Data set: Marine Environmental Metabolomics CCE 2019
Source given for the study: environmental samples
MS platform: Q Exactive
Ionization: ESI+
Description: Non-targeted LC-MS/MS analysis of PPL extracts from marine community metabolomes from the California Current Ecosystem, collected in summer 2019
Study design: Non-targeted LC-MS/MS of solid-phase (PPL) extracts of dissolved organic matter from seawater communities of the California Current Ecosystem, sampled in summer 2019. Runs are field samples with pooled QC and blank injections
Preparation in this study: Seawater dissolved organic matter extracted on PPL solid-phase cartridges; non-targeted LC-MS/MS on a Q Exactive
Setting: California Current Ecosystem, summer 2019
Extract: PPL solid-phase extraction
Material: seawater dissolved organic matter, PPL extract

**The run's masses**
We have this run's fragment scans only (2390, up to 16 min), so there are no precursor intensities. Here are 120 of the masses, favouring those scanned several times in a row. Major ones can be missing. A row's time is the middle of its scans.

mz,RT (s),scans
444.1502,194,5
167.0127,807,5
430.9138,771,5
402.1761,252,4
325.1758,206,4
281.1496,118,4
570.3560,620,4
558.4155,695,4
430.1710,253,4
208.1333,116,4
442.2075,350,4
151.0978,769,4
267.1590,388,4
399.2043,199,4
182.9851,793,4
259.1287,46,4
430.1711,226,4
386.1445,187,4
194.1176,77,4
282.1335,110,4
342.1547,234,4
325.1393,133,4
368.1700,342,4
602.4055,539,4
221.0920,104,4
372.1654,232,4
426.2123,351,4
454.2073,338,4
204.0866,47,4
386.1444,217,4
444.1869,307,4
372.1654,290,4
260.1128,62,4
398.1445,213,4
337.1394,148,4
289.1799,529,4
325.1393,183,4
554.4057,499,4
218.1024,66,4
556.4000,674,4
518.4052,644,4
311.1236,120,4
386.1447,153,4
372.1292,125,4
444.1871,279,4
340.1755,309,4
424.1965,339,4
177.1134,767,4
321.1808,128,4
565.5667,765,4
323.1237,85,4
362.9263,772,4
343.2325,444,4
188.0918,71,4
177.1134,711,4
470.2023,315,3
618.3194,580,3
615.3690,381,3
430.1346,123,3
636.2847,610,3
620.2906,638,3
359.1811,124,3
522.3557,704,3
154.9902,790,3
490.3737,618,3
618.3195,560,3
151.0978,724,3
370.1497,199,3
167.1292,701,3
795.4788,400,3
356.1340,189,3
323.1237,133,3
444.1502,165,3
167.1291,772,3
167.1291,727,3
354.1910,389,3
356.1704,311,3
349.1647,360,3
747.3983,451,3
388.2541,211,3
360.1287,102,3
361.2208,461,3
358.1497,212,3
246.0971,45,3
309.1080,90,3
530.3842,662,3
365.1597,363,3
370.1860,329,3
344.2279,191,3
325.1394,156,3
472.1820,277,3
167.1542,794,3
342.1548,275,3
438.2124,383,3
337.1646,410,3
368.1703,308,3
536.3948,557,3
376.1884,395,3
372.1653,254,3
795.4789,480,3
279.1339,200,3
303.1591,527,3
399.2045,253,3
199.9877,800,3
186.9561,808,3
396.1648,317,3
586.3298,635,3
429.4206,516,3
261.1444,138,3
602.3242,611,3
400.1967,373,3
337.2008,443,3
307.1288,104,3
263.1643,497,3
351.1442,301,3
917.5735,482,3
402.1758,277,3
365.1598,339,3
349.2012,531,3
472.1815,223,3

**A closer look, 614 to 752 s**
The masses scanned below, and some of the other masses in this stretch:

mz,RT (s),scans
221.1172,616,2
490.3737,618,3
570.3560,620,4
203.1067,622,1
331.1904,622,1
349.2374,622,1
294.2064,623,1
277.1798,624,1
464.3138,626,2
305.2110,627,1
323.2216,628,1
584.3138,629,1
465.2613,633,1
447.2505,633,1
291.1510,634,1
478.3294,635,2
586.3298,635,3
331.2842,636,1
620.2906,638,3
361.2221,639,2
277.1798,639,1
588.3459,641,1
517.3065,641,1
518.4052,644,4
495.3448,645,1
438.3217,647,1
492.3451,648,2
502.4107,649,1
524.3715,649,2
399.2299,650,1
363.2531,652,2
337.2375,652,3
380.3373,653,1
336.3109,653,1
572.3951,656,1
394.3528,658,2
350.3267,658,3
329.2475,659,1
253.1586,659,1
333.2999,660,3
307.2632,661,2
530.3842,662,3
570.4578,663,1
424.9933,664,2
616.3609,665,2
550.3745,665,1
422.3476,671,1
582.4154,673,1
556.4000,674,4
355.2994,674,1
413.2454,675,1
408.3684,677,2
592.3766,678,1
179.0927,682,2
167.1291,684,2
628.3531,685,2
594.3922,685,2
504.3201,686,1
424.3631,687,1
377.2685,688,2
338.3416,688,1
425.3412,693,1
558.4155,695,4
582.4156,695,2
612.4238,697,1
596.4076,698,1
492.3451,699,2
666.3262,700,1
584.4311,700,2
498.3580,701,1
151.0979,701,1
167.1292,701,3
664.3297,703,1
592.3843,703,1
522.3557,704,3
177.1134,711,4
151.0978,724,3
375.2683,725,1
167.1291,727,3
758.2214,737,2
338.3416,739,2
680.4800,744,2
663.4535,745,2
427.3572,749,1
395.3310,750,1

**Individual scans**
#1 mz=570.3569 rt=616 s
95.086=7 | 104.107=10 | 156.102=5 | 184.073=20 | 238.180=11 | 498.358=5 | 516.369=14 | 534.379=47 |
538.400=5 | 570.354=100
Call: Lipid: LPC 22:5 (C30H52NO7P, [M+H]+).
Annotated peaks:
  m/z 95.086 C7H11+
  m/z 104.107 C5H14NO+
  m/z 156.102 C8H14NO2+
  m/z 184.073 C5H15NO4P+
  m/z 238.180 C14H24NO2+
  m/z 570.354 C30H53NO7P+ (precursor)

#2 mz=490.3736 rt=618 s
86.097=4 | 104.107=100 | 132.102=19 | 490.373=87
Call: Likely LDGCC 16:0, CCCCCCCCCCCCCCCC(=O)OCC(O)COC(OCC[N+](C)(C)C)C(=O)[O-] or a close isomer (C26H51NO7, [M+H]+).
Annotated peaks:
  m/z 104.107 C5H14NO+
  m/z 132.102 C6H14NO2+
  m/z 490.373 C26H52NO7+ (precursor)

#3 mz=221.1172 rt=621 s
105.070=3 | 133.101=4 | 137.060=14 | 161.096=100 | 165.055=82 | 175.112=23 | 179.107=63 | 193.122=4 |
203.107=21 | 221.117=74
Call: Composition C13H17O3+; not identified further.
Annotated peaks:
  m/z 137.060 C8H9O2+ (loss of C5H8O)
  m/z 161.096 C11H13O+ (loss of C2H4O2)
  m/z 165.055 C9H9O3+ (loss of C4H8)
  m/z 175.112 C12H15O+ (loss of CH2O2)
  m/z 179.107 C11H15O2+ (loss of C2H2O)
  m/z 193.122 C12H17O2+ (loss of CO)
  m/z 203.107 C13H15O2+ (loss of H2O)
  m/z 221.117 C13H17O3+ (precursor)

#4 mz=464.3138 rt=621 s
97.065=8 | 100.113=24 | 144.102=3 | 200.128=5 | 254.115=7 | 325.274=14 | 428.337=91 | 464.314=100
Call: Mass differences fit HCl to 428.337. Fragments with one fitting formula: 100.113 C6H14N+, 97.065 C6H9O+.

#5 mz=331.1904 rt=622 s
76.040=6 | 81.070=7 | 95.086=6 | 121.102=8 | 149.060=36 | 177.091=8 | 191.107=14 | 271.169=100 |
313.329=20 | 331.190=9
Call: Composition C20H27O4+; not identified further.
Annotated peaks:
  m/z 81.070 C6H9+
  m/z 95.086 C7H11+
  m/z 121.102 C9H13+
  m/z 149.060 C9H9O2+ (loss of C11H18O2)
  m/z 177.091 C11H13O2+ (loss of C9H14O2)
  m/z 191.107 C12H15O2+ (loss of C8H12O2)
  m/z 271.169 C18H23O2+ (loss of C2H4O2)
  m/z 331.190 C20H27O4+ (precursor)

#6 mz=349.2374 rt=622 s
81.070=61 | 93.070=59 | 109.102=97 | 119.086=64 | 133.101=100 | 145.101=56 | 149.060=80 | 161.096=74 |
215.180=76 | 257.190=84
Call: Composition C21H33O4+; not identified further.
Annotated peaks:
  m/z 81.070 C6H9+
  m/z 93.070 C7H9+
  m/z 109.102 C8H13+
  m/z 119.086 C9H11+
  m/z 149.060 C9H9O2+
  m/z 161.096 C11H13O+ (loss of C10H20O3)
  m/z 215.180 C16H23+ (loss of C5H10O4)
  m/z 257.190 C18H25O+ (loss of C3H8O3)

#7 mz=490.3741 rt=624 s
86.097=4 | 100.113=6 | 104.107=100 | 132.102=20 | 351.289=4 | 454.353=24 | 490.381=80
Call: Formula candidates: C26H52NO7+ 0.88. Fragments with one fitting formula: 132.102 C6H14NO2+, 104.107 C5H14NO+, 100.113 C6H14N+.

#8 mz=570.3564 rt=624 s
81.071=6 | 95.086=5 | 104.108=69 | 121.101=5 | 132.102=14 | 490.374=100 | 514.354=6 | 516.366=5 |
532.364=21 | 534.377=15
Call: Tentative composition C30H53NO7P+. This scan alone may not settle the call.

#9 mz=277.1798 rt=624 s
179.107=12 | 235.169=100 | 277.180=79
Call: Ion C17H25O3+, likely [M+H]+ of C17H24O3; structure open.
Annotated peaks:
  m/z 179.107 C11H15O2+ (loss of C6H10O)
  m/z 235.169 C15H23O2+ (loss of C2H2O)
  m/z 277.180 C17H25O3+ (precursor)
Possible structures for C17H24O3 [M+H]+ (probability):
  (3,6-ditert-butyl-2-formylphenyl) acetate, CC(=O)Oc1c(C(C)(C)C)ccc(C(C)(C)C)c1C=O, p=0.09
  (2,6-ditert-butyl-4-formylphenyl) acetate, CC(=O)Oc1c(C(C)(C)C)cc(C=O)cc1C(C)(C)C, p=0.04
  CC(=O)OC=C1C=C(C(C)(C)C)C(=O)C(C(C)(C)C)=C1, p=0.03
  none of these, p=0.84

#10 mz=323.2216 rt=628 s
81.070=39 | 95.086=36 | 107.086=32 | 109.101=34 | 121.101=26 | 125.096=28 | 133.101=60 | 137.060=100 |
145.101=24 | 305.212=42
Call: Level 3: related to the [M+H]+ ion of 6-Oxocativic acid, CC1=CC(=O)C2C(C)(C)CCCC2(C)C1CCC(C)CC(=O)O, with +O -CH2 (+1.9793 Da). That gives C19H30O4 ([M+H]+). The link is tentative.
Annotated peaks:
  m/z 81.070 C6H9+
  m/z 95.086 C7H11+
  m/z 107.086 C8H11+
  m/z 109.101 C8H13+
  m/z 121.101 C9H13+
  m/z 125.096 C8H13O+ (loss of C11H18O3)
  m/z 137.060 C8H9O2+ (loss of C11H22O2)
  m/z 305.212 C19H29O3+ (loss of H2O)

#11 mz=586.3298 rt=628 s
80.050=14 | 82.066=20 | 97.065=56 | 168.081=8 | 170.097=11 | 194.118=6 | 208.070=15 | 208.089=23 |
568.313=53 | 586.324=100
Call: Fragments with one fitting formula: 170.097 C12H12N+, 97.065 C6H9O+, 82.066 C5H8N+, 80.050 C5H6N+.

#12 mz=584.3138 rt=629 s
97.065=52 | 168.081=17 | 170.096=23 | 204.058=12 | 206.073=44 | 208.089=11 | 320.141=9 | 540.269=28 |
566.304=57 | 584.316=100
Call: Fragments with one fitting formula: 97.065 C6H9O+.

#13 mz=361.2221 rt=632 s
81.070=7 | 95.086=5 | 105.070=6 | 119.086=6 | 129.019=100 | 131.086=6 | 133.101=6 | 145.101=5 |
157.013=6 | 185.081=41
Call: Tentatively Tributyl citrate, CCCCOC(=O)CC(O)(CC(=O)OCCCC)C(=O)OCCCC or a related isomer (C18H32O7, [M+H]+).
Annotated peaks:
  m/z 81.070 C6H9+
  m/z 95.086 C7H11+
  m/z 105.070 C8H9+
  m/z 119.086 C9H11+
  m/z 129.019 C5H5O4+
  m/z 131.086 C10H11+
  m/z 157.013 C6H5O5+
  m/z 185.081 C9H13O4+ (loss of C9H20O3)

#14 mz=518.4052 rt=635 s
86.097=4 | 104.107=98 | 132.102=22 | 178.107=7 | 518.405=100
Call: Tentatively LDGCC 18:0, CCCCCCCCCCCCCCCCCC(=O)OCC(O)COC(OCC[N+](C)(C)C)C(=O)[O-] or a related isomer (C28H55NO7, [M+H]+).
Annotated peaks:
  m/z 104.107 C5H14NO+
  m/z 132.102 C6H14NO2+
  m/z 178.107 C7H16NO4+
  m/z 518.405 C28H56NO7+ (precursor)

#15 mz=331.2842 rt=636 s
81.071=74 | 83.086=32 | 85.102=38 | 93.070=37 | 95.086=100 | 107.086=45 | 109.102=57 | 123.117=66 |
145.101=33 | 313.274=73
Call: Ion C19H39O4+, likely [M+H]+ of C19H38O4; structure open.
Annotated peaks:
  m/z 81.071 C6H9+
  m/z 83.086 C6H11+
  m/z 85.102 C6H13+
  m/z 93.070 C7H9+
  m/z 95.086 C7H11+
  m/z 107.086 C8H11+
  m/z 109.102 C8H13+
  m/z 123.117 C9H15+
  m/z 313.274 C19H37O3+ (loss of H2O)

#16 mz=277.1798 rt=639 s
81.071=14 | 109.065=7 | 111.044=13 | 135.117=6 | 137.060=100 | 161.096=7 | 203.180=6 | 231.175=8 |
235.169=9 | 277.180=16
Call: Composition C17H25O3+; not identified further.
Annotated peaks:
  m/z 81.071 C6H9+ (loss of C11H16O3)
  m/z 109.065 C7H9O+ (loss of C10H16O2)
  m/z 111.044 C6H7O2+ (loss of C11H18O)
  m/z 135.117 C10H15+ (loss of C7H10O3)
  m/z 137.060 C8H9O2+ (loss of C9H16O)
  m/z 161.096 C11H13O+ (loss of C6H12O2)
  m/z 203.180 C15H23+ (loss of C2H2O3)
  m/z 231.175 C16H23O+ (loss of CH2O2)
  m/z 235.169 C15H23O2+ (loss of C2H2O)
  m/z 277.180 C17H25O3+ (precursor)

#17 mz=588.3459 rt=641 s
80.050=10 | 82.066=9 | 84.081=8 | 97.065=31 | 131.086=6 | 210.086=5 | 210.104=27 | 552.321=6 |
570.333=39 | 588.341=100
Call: Fragments with one fitting formula: 131.086 C10H11+, 97.065 C6H9O+, 84.081 C5H10N+, 82.066 C5H8N+, 80.050 C5H6N+.

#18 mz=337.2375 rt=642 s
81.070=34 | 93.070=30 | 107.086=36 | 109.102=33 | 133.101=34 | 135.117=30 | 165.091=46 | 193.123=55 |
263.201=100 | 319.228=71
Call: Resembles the [M+H-2H2O]+ spectrum of FA 18:2;O3 (m/z 293.2111); the precursor differs by +C2H4O. That gives C20H33O4+. The scaffold is a hypothesis.
Annotated peaks:
  m/z 81.070 C6H9+
  m/z 93.070 C7H9+
  m/z 107.086 C8H11+
  m/z 109.102 C8H13+
  m/z 135.117 C10H15+
  m/z 165.091 C10H13O2+ (loss of C10H20O2)
  m/z 193.123 C12H17O2+ (loss of C8H16O2)
  m/z 319.228 C20H31O3+ (loss of H2O)

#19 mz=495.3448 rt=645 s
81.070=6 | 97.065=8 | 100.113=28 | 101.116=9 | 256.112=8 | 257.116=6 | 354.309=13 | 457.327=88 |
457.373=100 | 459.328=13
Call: Fragments with one fitting formula: 100.113 C6H14N+, 97.065 C6H9O+, 81.070 C6H9+.

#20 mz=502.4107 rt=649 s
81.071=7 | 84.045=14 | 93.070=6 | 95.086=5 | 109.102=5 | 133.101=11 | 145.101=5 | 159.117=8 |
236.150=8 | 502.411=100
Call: Lipid: LDGTS 18:0 (C28H55NO6, [M+H]+).
Annotated peaks:
  m/z 81.071 C6H9+
  m/z 84.045 C4H6NO+
  m/z 93.070 C7H9+
  m/z 95.086 C7H11+
  m/z 109.102 C8H13+
  m/z 159.117 C12H15+
  m/z 236.150 C10H22NO5+
  m/z 502.411 C28H56NO6+ (precursor)

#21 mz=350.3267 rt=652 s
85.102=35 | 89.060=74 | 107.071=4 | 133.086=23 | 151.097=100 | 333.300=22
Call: Tentatively 2-[2-(2-tridecoxyethoxy)ethoxy]ethanol, CCCCCCCCCCCCCOCCOCCOCCO or a related isomer (C19H40O4, [M+NH4]+). Likely class: Organooxygen compounds.
Annotated peaks:
  m/z 85.102 C6H13+
  m/z 151.097 C6H15O4+ (loss of C13H29N)
  m/z 333.300 C19H41O4+ (loss of NH3)

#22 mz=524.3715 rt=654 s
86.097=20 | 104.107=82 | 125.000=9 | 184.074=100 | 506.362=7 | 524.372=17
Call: Lipid: LPC 18:0 (C26H54NO7P, [M+H]+).
Annotated peaks:
  m/z 86.097 C5H12N+
  m/z 104.107 C5H14NO+
  m/z 125.000 C2H6O4P+
  m/z 184.074 C5H15NO4P+
  m/z 506.362 C26H53NO6P+ (loss of H2O)
  m/z 524.372 C26H55NO7P+ (precursor)

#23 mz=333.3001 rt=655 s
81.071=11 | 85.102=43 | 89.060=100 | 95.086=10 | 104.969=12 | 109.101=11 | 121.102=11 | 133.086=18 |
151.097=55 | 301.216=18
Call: Appears at about the same time as scan 21, and the two masses fit one molecule, C19H40O4, as [M+NH4]+ there and [M+H]+ here. So this ion is probably C19H41O4+.
Annotated peaks:
  m/z 81.071 C6H9+
  m/z 85.102 C6H13+
  m/z 95.086 C7H11+
  m/z 109.101 C8H13+
  m/z 121.102 C9H13+
  m/z 151.097 C6H15O4+ (loss of C13H26)
Possible structures for C19H40O4 [M+H]+ (probability):
  2-[2-(2-tridecoxyethoxy)ethoxy]ethanol, CCCCCCCCCCCCCOCCOCCOCCO, p=0.51
  none of these, p=0.49

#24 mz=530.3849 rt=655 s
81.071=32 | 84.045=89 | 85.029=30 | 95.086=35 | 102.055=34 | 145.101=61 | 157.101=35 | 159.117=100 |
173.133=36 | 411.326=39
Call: Composition C32H52NO5+; not identified further.
Annotated peaks:
  m/z 81.071 C6H9+
  m/z 84.045 C4H6NO+
  m/z 85.029 C4H5O2+
  m/z 95.086 C7H11+
  m/z 102.055 C4H8NO2+
  m/z 157.101 C12H13+
  m/z 159.117 C12H15+
  m/z 173.133 C13H17+
  m/z 411.326 C28H43O2+ (loss of C4H9NO3)

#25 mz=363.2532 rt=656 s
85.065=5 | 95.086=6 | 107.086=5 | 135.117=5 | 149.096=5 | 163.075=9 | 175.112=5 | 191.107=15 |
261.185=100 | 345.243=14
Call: Composition C22H35O4+; not identified further.
Annotated peaks:
  m/z 85.065 C5H9O+
  m/z 95.086 C7H11+
  m/z 107.086 C8H11+
  m/z 135.117 C10H15+
  m/z 149.096 C10H13O+
  m/z 163.075 C10H11O2+
  m/z 175.112 C12H15O+ (loss of C10H20O3)
  m/z 191.107 C12H15O2+ (loss of C10H20O2)
  m/z 261.185 C17H25O2+ (loss of C5H10O2)
  m/z 345.243 C22H33O3+ (loss of H2O)

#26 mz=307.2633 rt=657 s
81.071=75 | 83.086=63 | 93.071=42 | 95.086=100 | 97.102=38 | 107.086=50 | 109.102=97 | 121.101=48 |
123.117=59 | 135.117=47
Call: Ion C20H35O2+, likely [M+H]+ of C20H34O2; structure open.
Annotated peaks:
  m/z 81.071 C6H9+
  m/z 83.086 C6H11+
  m/z 93.071 C7H9+
  m/z 95.086 C7H11+
  m/z 97.102 C7H13+
  m/z 107.086 C8H11+
  m/z 109.102 C8H13+ (loss of C12H22O2)
  m/z 121.101 C9H13+ (loss of C11H22O2)
  m/z 123.117 C9H15+ (loss of C11H20O2)
  m/z 135.117 C10H15+ (loss of C10H20O2)

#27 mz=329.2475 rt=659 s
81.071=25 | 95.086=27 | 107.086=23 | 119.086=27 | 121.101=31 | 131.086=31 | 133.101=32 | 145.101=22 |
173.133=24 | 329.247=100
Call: Composition C22H33O2+; not identified further.
Annotated peaks:
  m/z 81.071 C6H9+
  m/z 95.086 C7H11+
  m/z 107.086 C8H11+
  m/z 119.086 C9H11+
  m/z 121.101 C9H13+
  m/z 131.086 C10H11+ (loss of C12H22O2)
  m/z 173.133 C13H17+ (loss of C9H16O2)
  m/z 329.247 C22H33O2+ (precursor)

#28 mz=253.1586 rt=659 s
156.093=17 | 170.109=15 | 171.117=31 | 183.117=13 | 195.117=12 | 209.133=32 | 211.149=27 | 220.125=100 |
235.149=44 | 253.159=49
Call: Composition C18H21O+; not identified further.
Annotated peaks:
  m/z 156.093 C12H12+•
  m/z 170.109 C13H14+•
  m/z 171.117 C13H15+ (loss of C5H6O)
  m/z 183.117 C14H15+ (loss of C4H6O)
  m/z 195.117 C15H15+ (loss of C3H6O)
  m/z 209.133 C16H17+ (loss of C2H4O)
  m/z 211.149 C16H19+ (loss of C2H2O)
  m/z 220.125 C17H16+•
  m/z 235.149 C18H19+ (loss of H2O)
  m/z 253.159 C18H21O+ (precursor)

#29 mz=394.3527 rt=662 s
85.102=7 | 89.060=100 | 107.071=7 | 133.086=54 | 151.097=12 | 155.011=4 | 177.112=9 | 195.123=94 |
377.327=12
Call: Ion C21H48NO5+, likely [M+NH4]+ of C21H44O5; structure open. Likely class: Organooxygen compounds.
Annotated peaks:
  m/z 85.102 C6H13+
  m/z 107.071 C4H11O3+
  m/z 151.097 C6H15O4+
  m/z 195.123 C8H19O5+ (loss of C13H29N)
  m/z 377.327 C21H45O5+ (loss of NH3)
Possible structures for C21H44O5 [M+NH4]+ (probability):
  2-[2-[2-(2-tridecoxyethoxy)ethoxy]ethoxy]ethanol, CCCCCCCCCCCCCOCCOCCOCCOCCO, p=0.13
  2-[2-[2-(2-tridecan-7-yloxyethoxy)ethoxy]ethoxy]ethanol, CCCCCCC(CCCCCC)OCCOCCOCCOCCO, p=0.06
  CCCCCCCCCCCC(C)OCCOCCOCCOCCO (in silico), p=0.04
  none of these, p=0.77

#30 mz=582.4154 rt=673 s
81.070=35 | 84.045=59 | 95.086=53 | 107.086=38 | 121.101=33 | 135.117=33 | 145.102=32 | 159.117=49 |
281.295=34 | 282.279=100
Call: Composition C36H56NO5+; not identified further.
Annotated peaks:
  m/z 81.070 C6H9+
  m/z 84.045 C4H6NO+
  m/z 95.086 C7H11+
  m/z 107.086 C8H11+
  m/z 121.101 C9H13+
  m/z 135.117 C10H15+
  m/z 159.117 C12H15+

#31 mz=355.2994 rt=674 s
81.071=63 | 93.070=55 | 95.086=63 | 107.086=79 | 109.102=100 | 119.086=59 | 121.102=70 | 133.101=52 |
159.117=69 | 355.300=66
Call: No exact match. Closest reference: Agatholal, C=C1CCC2C(C)(C=O)CCCC2(C)C1CCC(C)=CCO ([M+H-H2O]+ 287.2369), shifted by +68.0626 (+C5H8). Ion formula C25H39O+. The link is tentative.
Annotated peaks:
  m/z 81.071 C6H9+
  m/z 93.070 C7H9+
  m/z 95.086 C7H11+
  m/z 107.086 C8H11+
  m/z 109.102 C8H13+
  m/z 119.086 C9H11+
  m/z 121.102 C9H13+
  m/z 159.117 C12H15+ (loss of C13H24O)
  m/z 355.300 C25H39O+ (precursor)

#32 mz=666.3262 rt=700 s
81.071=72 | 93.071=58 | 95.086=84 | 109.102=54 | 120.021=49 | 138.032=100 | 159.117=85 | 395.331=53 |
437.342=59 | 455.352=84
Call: Formula candidates: C30H53NO13P+ 0.18; C37H48NO10+ 0.12; C35H49NNaO10+ 0.08. Fragments with one fitting formula: 159.117 C12H15+, 109.102 C8H13+, 95.086 C7H11+, 93.071 C7H9+, 81.071 C6H9+.

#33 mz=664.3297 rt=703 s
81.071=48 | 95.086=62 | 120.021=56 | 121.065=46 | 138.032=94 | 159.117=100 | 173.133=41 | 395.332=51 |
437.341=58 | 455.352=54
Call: Fragments with one fitting formula: 173.133 C13H17+, 159.117 C12H15+, 121.065 C8H9O+, 95.086 C7H11+, 81.071 C6H9+.

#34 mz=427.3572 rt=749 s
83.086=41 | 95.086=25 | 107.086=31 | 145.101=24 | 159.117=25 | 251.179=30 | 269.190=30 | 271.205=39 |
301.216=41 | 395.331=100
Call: Composition C29H47O2+; not identified further. Likely class: Steroids and steroid derivatives.
Annotated peaks:
  m/z 83.086 C6H11+
  m/z 95.086 C7H11+
  m/z 107.086 C8H11+
  m/z 159.117 C12H15+
  m/z 269.190 C19H25O+ (loss of C10H22O)
  m/z 301.216 C20H29O2+ (loss of C9H18)
  m/z 395.331 C28H43O+ (loss of CH4O)

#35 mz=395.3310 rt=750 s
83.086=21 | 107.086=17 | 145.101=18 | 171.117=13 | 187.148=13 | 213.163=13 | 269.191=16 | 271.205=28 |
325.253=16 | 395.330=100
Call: Composition C28H43O+; not identified further.
Annotated peaks:
  m/z 83.086 C6H11+
  m/z 107.086 C8H11+
  m/z 171.117 C13H15+
  m/z 187.148 C14H19+
  m/z 269.191 C19H25O+ (loss of C9H18)
  m/z 395.330 C28H43O+ (precursor)

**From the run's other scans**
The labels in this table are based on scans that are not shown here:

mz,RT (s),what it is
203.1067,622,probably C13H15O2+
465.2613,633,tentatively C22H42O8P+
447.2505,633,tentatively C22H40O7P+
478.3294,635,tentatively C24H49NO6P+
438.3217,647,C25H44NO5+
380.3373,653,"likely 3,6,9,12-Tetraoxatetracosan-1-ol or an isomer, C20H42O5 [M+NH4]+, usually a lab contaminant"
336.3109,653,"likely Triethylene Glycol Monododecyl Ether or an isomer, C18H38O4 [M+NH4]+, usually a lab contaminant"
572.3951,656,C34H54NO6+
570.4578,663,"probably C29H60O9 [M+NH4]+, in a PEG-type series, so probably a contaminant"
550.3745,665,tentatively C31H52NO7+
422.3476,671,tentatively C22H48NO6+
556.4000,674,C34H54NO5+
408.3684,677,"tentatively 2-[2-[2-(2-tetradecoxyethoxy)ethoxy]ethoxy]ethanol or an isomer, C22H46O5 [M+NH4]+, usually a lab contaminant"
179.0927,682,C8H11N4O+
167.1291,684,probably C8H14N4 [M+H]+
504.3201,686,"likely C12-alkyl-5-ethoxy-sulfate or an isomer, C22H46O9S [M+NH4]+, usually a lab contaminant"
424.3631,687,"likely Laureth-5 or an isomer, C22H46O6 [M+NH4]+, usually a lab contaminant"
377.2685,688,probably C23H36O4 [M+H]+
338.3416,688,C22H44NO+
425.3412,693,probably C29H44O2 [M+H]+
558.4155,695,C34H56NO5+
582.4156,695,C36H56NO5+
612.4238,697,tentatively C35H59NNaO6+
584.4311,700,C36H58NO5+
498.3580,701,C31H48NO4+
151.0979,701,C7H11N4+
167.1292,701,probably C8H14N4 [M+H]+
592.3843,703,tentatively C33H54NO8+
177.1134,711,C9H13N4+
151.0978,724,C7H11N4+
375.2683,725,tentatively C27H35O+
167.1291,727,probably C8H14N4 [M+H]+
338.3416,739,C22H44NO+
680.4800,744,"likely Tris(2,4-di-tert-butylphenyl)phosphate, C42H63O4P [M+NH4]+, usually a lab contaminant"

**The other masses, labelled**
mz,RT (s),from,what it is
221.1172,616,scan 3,C13H17O3+
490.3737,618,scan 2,"likely LDGCC 16:0 or an isomer, C26H51NO7 [M+H]+"
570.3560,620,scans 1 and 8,"LPC 22:5, C30H52NO7P [M+H]+"
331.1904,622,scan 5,C20H27O4+
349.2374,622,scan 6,C21H33O4+
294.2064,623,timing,probably [M+NH4]+ of the molecule that gives 277.1798 (C17H24O3)
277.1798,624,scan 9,probably C17H24O3 [M+H]+
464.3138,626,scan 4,no label
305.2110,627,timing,probably [M+H-H2O]+ of the molecule that gives 323.2216 (C19H30O4)
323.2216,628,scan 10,probably C19H30O4 [M+H]+
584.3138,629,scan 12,no label
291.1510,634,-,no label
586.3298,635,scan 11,no label
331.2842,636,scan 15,probably C19H38O4 [M+H]+
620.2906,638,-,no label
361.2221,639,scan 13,"tentatively Tributyl citrate or an isomer, C18H32O7 [M+H]+, usually a lab contaminant"
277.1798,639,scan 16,C17H25O3+
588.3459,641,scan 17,no label
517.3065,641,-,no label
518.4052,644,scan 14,"tentatively LDGCC 18:0 or an isomer, C28H55NO7 [M+H]+"
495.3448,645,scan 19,no label
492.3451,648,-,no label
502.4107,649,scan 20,"LDGTS 18:0, C28H55NO6 [M+H]+"
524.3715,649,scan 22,"LPC 18:0, C26H54NO7P [M+H]+"
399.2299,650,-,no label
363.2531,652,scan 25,C22H35O4+
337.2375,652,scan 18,C20H33O4+
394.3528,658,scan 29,"probably C21H44O5 [M+NH4]+, in a PEG-type series, so probably a contaminant"
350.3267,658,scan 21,"tentatively 2-[2-(2-tridecoxyethoxy)ethoxy]ethanol or an isomer, C19H40O4 [M+NH4]+, usually a lab contaminant"
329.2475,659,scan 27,C22H33O2+
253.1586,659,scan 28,C18H21O+
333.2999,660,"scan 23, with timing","probably [M+H]+ of the molecule that gives 350.3267 (tentatively 2-[2-(2-tridecoxyethoxy)ethoxy]ethanol or an isomer), usually a lab contaminant"
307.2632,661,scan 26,probably C20H34O2 [M+H]+
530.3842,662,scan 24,C32H52NO5+
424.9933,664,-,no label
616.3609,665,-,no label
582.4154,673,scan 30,C36H56NO5+
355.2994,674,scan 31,C25H39O+
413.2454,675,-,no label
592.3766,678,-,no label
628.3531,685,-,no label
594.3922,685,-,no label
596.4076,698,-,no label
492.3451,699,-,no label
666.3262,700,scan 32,no label
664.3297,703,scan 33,no label
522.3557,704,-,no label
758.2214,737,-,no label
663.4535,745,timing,"probably [M+H]+ of the molecule that gives 680.4800 (likely Tris(2,4-di-tert-butylphenyl)phosphate), usually a lab contaminant"
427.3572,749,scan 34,C29H47O2+
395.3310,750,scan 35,C28H43O+

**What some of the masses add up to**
- At 624 s, 2 masses probably come from one molecule, C17H24O3: 277.1798 [M+H]+ and 294.2064 [M+NH4]+.
- At 628 s, 2 masses probably come from one molecule, C19H30O4: 323.2216 [M+H]+ and 305.2110 [M+H-H2O]+.
- At 658 s, 2 masses probably come from one molecule, tentatively 2-[2-(2-tridecoxyethoxy)ethoxy]ethanol or an isomer (C19H40O4), usually a lab contaminant: 350.3267 [M+NH4]+ and 333.2999 [M+H]+.
- At 744 s, 2 masses probably come from one molecule, likely Tris(2,4-di-tert-butylphenyl)phosphate (C42H63O4P), usually a lab contaminant: 680.4800 [M+NH4]+ and 663.4535 [M+H]+.